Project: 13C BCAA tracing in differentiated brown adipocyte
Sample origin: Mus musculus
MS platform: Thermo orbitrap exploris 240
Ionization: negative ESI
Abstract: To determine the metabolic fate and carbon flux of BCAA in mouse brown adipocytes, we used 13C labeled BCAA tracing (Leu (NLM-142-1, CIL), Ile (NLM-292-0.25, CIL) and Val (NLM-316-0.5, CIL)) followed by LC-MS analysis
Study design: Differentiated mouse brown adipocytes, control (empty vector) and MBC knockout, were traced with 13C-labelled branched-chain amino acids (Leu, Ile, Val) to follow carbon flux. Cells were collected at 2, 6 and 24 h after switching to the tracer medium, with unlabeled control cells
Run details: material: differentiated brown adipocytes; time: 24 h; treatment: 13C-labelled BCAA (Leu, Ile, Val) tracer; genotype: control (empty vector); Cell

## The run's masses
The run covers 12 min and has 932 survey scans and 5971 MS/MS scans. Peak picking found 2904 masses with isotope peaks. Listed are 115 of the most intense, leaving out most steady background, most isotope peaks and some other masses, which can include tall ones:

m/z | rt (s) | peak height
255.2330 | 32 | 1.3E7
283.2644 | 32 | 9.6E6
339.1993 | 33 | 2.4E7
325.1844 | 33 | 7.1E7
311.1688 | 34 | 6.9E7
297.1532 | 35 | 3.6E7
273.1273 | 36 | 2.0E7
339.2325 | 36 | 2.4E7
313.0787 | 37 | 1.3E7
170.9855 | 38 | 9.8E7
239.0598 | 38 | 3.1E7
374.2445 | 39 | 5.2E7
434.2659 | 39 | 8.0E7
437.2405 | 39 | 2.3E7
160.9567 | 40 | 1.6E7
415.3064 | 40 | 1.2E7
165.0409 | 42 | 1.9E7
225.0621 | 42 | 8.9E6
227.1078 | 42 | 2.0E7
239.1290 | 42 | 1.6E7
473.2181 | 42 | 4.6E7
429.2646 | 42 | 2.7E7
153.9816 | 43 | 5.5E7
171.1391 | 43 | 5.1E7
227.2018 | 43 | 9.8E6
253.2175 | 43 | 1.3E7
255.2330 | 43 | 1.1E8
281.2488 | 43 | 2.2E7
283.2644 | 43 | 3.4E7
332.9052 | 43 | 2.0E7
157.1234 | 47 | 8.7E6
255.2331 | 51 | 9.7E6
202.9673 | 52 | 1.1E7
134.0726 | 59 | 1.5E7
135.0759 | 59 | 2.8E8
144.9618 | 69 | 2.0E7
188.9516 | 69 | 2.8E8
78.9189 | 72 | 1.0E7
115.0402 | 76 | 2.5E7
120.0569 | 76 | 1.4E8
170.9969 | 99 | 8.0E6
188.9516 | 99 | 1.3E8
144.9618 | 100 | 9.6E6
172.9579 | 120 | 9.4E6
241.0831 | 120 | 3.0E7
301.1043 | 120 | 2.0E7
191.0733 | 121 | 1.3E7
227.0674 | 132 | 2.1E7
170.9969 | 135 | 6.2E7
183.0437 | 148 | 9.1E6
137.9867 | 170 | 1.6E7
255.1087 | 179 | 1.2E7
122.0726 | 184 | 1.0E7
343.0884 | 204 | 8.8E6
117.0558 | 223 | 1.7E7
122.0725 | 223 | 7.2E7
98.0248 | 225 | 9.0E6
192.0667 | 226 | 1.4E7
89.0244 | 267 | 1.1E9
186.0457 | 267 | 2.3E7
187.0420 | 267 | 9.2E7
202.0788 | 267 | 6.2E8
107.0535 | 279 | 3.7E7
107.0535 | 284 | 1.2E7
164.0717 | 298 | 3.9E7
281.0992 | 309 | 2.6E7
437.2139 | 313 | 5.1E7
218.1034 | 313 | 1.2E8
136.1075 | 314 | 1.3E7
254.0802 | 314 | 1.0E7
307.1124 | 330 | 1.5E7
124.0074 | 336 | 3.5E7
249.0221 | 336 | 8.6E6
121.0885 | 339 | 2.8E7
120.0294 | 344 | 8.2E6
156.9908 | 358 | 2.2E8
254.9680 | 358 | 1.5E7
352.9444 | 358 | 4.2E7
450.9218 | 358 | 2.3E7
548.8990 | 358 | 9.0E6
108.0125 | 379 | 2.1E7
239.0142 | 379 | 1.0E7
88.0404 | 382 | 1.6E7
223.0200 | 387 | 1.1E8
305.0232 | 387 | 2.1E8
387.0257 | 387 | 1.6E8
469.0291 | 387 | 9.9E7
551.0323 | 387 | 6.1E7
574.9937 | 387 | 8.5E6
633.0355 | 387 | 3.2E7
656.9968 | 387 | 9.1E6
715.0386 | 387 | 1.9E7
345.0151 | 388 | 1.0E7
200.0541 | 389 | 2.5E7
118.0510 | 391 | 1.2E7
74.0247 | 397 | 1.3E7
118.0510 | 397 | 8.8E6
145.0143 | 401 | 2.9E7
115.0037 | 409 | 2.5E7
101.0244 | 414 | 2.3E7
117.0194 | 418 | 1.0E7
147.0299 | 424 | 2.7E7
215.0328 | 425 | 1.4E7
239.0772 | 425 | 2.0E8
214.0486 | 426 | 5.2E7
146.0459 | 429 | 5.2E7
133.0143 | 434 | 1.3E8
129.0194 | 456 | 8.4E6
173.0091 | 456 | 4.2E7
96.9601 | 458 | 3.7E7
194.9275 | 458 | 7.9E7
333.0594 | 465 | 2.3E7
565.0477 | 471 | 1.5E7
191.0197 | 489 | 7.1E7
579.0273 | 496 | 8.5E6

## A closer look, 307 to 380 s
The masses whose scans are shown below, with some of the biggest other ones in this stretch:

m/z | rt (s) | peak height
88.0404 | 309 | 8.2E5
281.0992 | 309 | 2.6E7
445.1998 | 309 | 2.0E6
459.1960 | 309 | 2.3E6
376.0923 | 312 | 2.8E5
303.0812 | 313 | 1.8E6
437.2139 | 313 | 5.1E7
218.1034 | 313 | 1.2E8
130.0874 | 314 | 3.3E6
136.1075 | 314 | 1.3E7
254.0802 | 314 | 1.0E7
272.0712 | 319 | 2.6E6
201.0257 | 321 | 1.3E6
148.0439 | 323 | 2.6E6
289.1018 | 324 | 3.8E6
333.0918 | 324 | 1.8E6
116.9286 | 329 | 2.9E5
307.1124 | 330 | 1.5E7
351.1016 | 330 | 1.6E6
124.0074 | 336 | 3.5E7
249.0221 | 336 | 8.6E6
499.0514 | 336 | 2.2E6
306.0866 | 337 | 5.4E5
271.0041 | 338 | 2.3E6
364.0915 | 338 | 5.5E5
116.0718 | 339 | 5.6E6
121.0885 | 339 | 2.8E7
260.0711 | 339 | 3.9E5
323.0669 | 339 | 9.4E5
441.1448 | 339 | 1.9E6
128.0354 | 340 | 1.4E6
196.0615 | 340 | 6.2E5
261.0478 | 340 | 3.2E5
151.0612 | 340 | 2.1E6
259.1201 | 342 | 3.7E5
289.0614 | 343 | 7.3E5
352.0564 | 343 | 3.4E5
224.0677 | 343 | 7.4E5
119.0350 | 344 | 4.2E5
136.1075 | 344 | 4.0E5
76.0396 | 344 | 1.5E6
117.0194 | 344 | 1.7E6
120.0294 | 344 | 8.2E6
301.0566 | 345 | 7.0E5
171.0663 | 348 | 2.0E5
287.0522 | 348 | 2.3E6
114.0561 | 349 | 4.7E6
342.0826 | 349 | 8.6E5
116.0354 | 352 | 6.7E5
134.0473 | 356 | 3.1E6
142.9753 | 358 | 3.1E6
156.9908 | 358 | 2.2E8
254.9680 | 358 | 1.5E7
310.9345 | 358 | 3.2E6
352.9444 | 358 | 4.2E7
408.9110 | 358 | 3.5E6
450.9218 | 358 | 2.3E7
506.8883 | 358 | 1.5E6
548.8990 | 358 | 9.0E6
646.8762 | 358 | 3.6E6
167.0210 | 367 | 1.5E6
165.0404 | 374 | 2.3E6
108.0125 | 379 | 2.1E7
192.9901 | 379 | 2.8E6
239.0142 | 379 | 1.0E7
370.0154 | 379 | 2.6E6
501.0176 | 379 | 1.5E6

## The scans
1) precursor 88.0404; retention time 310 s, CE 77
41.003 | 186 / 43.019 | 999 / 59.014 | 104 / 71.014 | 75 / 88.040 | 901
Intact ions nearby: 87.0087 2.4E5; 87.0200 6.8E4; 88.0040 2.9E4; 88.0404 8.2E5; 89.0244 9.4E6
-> The ion is C3H6NO2-. May be an in-source fragment.
Fragment ions: 41.003 C2HO- | 43.019 C2H3O- | 59.014 C2H3O2- | 71.014 C3H3O2- | 88.040 C3H6NO2- precursor

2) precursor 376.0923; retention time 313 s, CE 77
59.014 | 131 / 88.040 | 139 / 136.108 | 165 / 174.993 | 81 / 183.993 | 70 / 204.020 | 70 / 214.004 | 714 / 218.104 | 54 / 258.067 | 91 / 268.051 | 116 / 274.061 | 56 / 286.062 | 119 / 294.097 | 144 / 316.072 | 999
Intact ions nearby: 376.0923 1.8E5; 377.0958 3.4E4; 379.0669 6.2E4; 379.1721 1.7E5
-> Losses from the precursor: C2H4O2 to 316.072. Low-mass fragments fit 88.040 C3H6NO2-, 59.014 C2H3O2-. Candidate ion formulas, none certain: C11H24NO9P2-, score 0.24. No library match.

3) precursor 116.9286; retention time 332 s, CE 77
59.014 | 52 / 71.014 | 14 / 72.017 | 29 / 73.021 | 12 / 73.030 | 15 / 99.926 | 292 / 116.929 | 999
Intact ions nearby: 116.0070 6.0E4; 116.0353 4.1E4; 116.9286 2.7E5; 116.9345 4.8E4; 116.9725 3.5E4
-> No formula scored well. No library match.

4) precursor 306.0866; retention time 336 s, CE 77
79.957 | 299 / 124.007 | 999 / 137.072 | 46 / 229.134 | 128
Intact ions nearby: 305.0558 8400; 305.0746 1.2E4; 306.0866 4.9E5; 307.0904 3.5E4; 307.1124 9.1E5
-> Candidate ion formulas, none certain: C8H20NO9S-, score 0.31. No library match.

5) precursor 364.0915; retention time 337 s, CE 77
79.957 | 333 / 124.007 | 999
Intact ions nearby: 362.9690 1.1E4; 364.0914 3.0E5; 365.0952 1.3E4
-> Candidate ion formulas, none certain: C10H22NO11S-, score 0.46. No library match.

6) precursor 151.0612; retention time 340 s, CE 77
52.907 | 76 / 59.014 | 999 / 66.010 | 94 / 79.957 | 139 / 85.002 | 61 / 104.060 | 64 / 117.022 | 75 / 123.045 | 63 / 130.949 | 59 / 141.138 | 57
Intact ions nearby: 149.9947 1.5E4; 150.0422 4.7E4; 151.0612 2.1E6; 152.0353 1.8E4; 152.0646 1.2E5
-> The ion is C5H11O5-.
Fragment ions: 59.014 C2H3O2-

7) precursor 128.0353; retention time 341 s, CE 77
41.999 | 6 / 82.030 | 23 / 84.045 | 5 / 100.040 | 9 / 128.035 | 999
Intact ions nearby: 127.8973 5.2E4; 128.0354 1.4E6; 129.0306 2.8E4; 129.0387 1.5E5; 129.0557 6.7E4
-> The ion is C5H6NO3-.
Fragment ions: 41.999 CNO- | 82.030 C4H4NO- | 84.045 C4H6NO- | 100.040 C4H6NO2- | 128.035 C5H6NO3- precursor

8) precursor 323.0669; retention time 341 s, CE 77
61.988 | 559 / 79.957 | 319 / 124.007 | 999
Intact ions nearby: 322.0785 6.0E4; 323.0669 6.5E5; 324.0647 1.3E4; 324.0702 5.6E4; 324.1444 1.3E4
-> Tentative composition C9H15N4O7S-.
Fragment ions: 124.007 C2H6NO3S-

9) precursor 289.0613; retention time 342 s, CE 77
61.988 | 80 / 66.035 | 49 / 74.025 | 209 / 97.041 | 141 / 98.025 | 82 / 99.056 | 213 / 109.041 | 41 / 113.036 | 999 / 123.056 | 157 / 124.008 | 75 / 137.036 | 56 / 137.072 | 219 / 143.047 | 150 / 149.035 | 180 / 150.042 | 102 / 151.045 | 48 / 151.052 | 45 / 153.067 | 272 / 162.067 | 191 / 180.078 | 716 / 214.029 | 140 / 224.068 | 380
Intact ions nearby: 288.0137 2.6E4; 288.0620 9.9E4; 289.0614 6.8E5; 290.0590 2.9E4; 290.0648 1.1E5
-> C9H13N4O5S-; most likely C9H14N4O5S as [M-H]-. No structure assigned. Likely class: Carboxylic acids and derivatives.
Fragment ions: 66.035 C4H4N- | 74.025 C2H4NO2- | 97.041 C4H5N2O- | 98.025 C4H4NO2- | 99.056 C4H7N2O- | 109.041 C5H5N2O- | 113.036 C4H5N2O2- | 123.056 C6H7N2O- | 124.008 C2H6NO3S- | 137.036 C6H5N2O2- | 137.072 C7H9N2O- | 143.047 C5H7N2O3- | 149.035 C7H5N2O2- | 151.052 C7H7N2O2- | 153.067 C7H9N2O2- | 162.067 C8H8N3O- | 180.078 C8H10N3O2- | 214.029 C7H8N3O3S- | 224.068 C9H10N3O4-

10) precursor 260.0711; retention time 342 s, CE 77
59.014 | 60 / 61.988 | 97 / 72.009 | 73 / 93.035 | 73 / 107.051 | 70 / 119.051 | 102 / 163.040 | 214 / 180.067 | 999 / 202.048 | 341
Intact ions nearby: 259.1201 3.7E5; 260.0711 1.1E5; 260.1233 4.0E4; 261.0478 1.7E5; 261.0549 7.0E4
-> Low-mass fragments fit 107.051 C7H7O-, 93.035 C6H5O-, 72.009 C2H2NO2-, 59.014 C2H3O2-. No formula scored well. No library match.

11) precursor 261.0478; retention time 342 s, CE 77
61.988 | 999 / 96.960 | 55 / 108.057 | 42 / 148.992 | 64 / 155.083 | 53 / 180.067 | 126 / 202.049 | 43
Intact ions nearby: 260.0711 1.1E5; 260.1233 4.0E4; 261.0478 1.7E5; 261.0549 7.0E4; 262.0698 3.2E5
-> Candidate ion formulas, none certain: C7H9N4O7-, score 0.52. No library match.

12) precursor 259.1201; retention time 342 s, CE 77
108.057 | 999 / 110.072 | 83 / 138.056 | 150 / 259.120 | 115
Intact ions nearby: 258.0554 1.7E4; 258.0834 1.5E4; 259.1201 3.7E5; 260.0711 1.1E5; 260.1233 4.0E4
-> C13H15N4O2-; most likely C13H16N4O2 as [M-H]-. No structure assigned.
Fragment ions: 108.057 C5H6N3- | 110.072 C5H8N3- | 138.056 C7H8NO2- | 259.120 C13H15N4O2- precursor

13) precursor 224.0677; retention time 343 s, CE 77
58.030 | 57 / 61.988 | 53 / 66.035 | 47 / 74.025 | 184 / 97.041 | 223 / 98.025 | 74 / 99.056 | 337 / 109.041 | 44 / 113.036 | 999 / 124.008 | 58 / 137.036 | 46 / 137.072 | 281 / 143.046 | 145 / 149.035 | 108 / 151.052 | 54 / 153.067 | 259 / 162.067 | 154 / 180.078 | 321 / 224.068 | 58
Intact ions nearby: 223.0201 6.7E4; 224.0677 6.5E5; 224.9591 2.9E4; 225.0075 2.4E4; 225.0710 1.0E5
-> Elutes with scan 9, which has this ion among its fragments, so it may be a piece broken off in the ion source. Without that clue: The ion is C9H10N3O4-. Likely class: Carboxylic acids and derivatives.
Fragment ions: 58.030 C2H4NO- | 66.035 C4H4N- | 74.025 C2H4NO2- | 97.041 C4H5N2O- | 98.025 C4H4NO2- | 99.056 C4H7N2O- | 109.041 C5H5N2O- | 113.036 C4H5N2O2- | 137.036 C6H5N2O2- | 137.072 C7H9N2O- | 143.046 C5H7N2O3- | 149.035 C7H5N2O2- | 151.052 C7H7N2O2- | 153.067 C7H9N2O2- | 162.067 C8H8N3O- | 180.078 C8H10N3O2- | 224.068 C9H10N3O4- precursor

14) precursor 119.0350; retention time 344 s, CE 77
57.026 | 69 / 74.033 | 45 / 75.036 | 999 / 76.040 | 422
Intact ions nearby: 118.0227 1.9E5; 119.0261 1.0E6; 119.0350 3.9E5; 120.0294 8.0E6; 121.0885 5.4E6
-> The ion is C4H7O4-. Much of the strong signal is not assigned to this ion. The spectrum may be mixed.

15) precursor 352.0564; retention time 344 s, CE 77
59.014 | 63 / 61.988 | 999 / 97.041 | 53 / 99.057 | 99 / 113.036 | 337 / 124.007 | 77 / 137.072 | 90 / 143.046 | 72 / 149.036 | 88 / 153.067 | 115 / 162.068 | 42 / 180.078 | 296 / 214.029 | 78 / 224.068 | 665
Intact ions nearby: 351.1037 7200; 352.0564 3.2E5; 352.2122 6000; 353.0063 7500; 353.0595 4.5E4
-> Comes out with scan 9, and together they fit one molecule, C9H14N4O5S, as [M-H]- there and [M+NO3]- here. Without that clue: Low-mass fragments fit 153.067 C7H9N2O2-, 143.046 C5H7N2O3-, 137.072 C7H9N2O-, 113.036 C4H5N2O2-, 99.057 C4H7N2O-, 97.041 C4H5N2O-, 59.014 C2H3O2-. No formula scored well. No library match.

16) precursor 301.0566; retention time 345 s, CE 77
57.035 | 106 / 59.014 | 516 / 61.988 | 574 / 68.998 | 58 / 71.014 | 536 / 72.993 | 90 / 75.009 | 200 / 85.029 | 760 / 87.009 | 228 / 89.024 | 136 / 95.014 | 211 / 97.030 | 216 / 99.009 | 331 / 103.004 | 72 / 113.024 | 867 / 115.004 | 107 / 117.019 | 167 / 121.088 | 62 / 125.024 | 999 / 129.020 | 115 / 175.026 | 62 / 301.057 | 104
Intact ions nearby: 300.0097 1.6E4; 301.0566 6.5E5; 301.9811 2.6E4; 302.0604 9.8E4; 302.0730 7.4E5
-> The ion is C12H13O9-.
Fragment ions: 57.035 C3H5O- | 59.014 C2H3O2- | 68.998 C3HO2- | 71.014 C3H3O2- | 72.993 C2HO3- | 75.009 C2H3O3- | 85.029 C4H5O2- | 87.009 C3H3O3- | 89.024 C3H5O3- | 95.014 C5H3O2- | 97.030 C5H5O2- | 99.009 C4H3O3- | 103.004 C3H3O4- | 113.024 C5H5O3- | 115.004 C4H3O4- | 117.019 C4H5O4- | 125.024 C6H5O3- | 129.020 C5H5O4- | 175.026 C6H7O6- | 301.057 C12H13O9- precursor

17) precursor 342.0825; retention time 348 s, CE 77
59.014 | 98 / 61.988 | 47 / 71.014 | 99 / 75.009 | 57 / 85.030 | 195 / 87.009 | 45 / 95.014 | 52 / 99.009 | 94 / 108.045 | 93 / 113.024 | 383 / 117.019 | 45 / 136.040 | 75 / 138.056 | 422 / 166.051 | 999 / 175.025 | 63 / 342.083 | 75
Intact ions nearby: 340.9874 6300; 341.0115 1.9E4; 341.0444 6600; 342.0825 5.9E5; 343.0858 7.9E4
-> C14H16NO9-; most likely C14H17NO9 as [M-H]-. No structure assigned. Likely class: Organooxygen compounds.
Fragment ions: 59.014 C2H3O2- | 71.014 C3H3O2- | 75.009 C2H3O3- | 85.030 C4H5O2- | 87.009 C3H3O3- | 95.014 C5H3O2- | 99.009 C4H3O3- | 108.045 C6H6NO- | 113.024 C5H5O3- | 117.019 C4H5O4- | 136.040 C7H6NO2- | 138.056 C7H8NO2- | 166.051 C8H8NO3- | 175.025 C6H7O6- | 342.083 C14H16NO9- precursor

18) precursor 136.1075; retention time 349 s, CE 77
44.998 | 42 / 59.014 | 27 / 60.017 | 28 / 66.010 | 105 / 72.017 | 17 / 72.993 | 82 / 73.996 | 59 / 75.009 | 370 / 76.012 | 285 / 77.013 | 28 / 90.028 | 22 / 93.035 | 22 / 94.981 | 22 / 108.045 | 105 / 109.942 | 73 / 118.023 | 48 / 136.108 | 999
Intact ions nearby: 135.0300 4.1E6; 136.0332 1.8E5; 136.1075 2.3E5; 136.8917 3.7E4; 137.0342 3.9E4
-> No formula scored well. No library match. The spectrum may be mixed.

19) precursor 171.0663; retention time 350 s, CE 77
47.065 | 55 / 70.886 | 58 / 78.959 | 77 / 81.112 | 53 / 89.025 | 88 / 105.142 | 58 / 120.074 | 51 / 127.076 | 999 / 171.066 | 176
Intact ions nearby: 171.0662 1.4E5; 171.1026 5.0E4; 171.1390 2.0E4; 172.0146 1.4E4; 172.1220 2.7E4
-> C8H11O4-; most likely C8H12O4 as [M-H]-. No structure assigned.
Fragment ions: 89.025 C3H5O3- | 127.076 C7H11O2- | 171.066 C8H11O4- precursor
Structure candidates for C8H12O4 [M-H]-, most likely first: 1,4-Cyclohexanedicarboxylic acid, O=C(O)C1CCC(C(=O)O)CC1 (21%) | not listed (79%)

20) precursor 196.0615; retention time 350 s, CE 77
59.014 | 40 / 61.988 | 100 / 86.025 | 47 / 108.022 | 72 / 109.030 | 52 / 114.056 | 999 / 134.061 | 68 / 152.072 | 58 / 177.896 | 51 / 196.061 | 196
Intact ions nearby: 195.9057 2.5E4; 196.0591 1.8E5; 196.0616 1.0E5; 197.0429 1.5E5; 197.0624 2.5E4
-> The ion is C9H10NO4-. This scan alone may not settle the call.
Fragment ions: 59.014 C2H3O2- | 86.025 C3H4NO2- | 109.030 C6H5O2- | 114.056 C5H8NO2- | 134.061 C8H8NO- | 152.072 C8H10NO2- | 196.061 C9H10NO4- precursor

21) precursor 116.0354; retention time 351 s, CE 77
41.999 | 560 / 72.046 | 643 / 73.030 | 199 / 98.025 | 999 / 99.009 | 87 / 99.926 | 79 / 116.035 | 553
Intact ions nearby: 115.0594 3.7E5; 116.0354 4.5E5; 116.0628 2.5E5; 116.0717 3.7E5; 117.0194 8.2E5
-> The ion is C4H6NO3-.
Fragment ions: 41.999 CNO- | 72.046 C3H6NO- | 73.030 C3H5O2- | 98.025 C4H4NO2- | 99.009 C4H3O3- | 116.035 C4H6NO3- precursor

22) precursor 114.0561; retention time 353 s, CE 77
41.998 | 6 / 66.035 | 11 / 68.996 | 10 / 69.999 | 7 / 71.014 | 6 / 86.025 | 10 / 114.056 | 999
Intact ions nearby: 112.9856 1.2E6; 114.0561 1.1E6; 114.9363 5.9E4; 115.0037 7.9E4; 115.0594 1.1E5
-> [M-H]- of C5H9NO2: Proline, O=C(O)C1CCCN1. Likely class: Carboxylic acids and derivatives.
Fragment ions: 41.998 CNO- | 66.035 C4H4N- | 71.014 C3H3O2- | 86.025 C3H4NO2- | 114.056 C5H8NO2- precursor
Structure candidates for C5H9NO2 [M-H]-, most likely first: Proline, O=C(O)C1CCCN1 (97%) | not listed (3%)

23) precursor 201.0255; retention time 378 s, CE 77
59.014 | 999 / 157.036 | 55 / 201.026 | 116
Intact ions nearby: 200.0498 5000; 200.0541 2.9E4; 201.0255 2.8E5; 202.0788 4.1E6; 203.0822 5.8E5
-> Candidate ion formulas, none certain: C5H13O4S2-, score 0.23. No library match.

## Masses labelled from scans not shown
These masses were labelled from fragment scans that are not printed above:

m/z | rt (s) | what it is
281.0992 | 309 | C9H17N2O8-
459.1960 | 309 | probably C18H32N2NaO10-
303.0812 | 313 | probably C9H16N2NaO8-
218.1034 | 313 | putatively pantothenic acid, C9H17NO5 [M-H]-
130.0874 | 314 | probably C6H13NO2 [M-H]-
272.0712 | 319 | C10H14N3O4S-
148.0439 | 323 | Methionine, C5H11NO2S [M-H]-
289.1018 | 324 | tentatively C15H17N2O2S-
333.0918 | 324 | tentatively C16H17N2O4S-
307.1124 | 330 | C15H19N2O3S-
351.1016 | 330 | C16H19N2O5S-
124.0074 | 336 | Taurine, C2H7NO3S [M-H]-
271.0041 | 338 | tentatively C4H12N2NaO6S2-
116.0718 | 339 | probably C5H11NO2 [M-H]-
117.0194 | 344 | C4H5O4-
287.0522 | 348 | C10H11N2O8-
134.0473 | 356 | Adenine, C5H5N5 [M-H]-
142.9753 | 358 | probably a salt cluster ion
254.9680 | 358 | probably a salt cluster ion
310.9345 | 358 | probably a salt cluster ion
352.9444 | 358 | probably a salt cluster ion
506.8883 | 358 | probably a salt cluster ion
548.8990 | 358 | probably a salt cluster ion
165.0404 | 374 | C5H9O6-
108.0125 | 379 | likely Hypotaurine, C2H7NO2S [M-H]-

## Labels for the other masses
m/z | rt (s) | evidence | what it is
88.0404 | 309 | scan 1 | C3H6NO2-
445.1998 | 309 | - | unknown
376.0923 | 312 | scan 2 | unknown
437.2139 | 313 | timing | probably [2M-H]- of the molecule that gives 218.1034 (putatively pantothenic acid)
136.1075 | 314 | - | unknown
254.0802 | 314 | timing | probably [M+Cl]- of the molecule that gives 218.1034 (putatively pantothenic acid)
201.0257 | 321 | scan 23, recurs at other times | unknown (perhaps background, or a peak's tail)
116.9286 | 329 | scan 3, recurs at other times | unknown (perhaps background, or a peak's tail)
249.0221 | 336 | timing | probably [2M-H]- of the molecule that gives 124.0074 (Taurine)
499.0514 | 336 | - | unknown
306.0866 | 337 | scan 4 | unknown
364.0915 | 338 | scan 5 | unknown
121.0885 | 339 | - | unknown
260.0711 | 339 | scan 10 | unknown
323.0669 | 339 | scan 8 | tentatively C9H15N4O7S-
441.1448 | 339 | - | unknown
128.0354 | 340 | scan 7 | C5H6NO3-
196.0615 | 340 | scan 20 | probably C9H10NO4-
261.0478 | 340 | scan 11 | unknown
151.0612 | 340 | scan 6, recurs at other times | C5H11O5- (perhaps background, or a peak's tail)
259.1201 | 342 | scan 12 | probably C13H16N4O2 [M-H]-
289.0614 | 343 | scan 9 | probably C9H14N4O5S [M-H]-
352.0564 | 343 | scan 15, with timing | probably [M+NO3]- of the molecule that gives 289.0614 (C9H14N4O5S)
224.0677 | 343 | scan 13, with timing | C9H10N3O4-, probably an in-source fragment of the molecule that gives 289.0614 (C9H14N4O5S)
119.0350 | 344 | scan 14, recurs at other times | probably C4H7O4- (the spectrum may be mixed) (perhaps background, or a peak's tail)
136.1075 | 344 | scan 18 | unknown
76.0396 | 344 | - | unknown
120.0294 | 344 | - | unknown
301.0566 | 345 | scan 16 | C12H13O9-
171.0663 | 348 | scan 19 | probably C8H12O4 [M-H]-
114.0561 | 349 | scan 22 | Proline, C5H9NO2 [M-H]-
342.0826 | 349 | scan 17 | probably C14H17NO9 [M-H]-
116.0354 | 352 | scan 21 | C4H6NO3-
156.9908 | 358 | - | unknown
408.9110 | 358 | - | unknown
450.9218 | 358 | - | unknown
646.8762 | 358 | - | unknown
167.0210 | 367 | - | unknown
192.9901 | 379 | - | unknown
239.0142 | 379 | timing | probably [2M+Na-2H]- of the molecule that gives 108.0125 (likely Hypotaurine)
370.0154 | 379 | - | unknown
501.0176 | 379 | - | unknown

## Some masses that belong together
- At 313 s, 3 masses probably come from one molecule, putatively pantothenic acid (C9H17NO5): 218.1034 [M-H]-, 254.0802 [M+Cl]- and 437.2139 [2M-H]-.
- At 336 s, 2 masses probably come from one molecule, Taurine (C2H7NO3S): 124.0074 [M-H]- and 249.0221 [2M-H]-.
- At 343 s, 3 masses probably come from one molecule, C9H14N4O5S: 289.0614 [M-H]-, 352.0564 [M+NO3]- and 224.0677 fragment.
- At 379 s, 2 masses probably come from one molecule, likely Hypotaurine (C2H7NO2S): 108.0125 [M-H]- and 239.0142 [2M+Na-2H]-.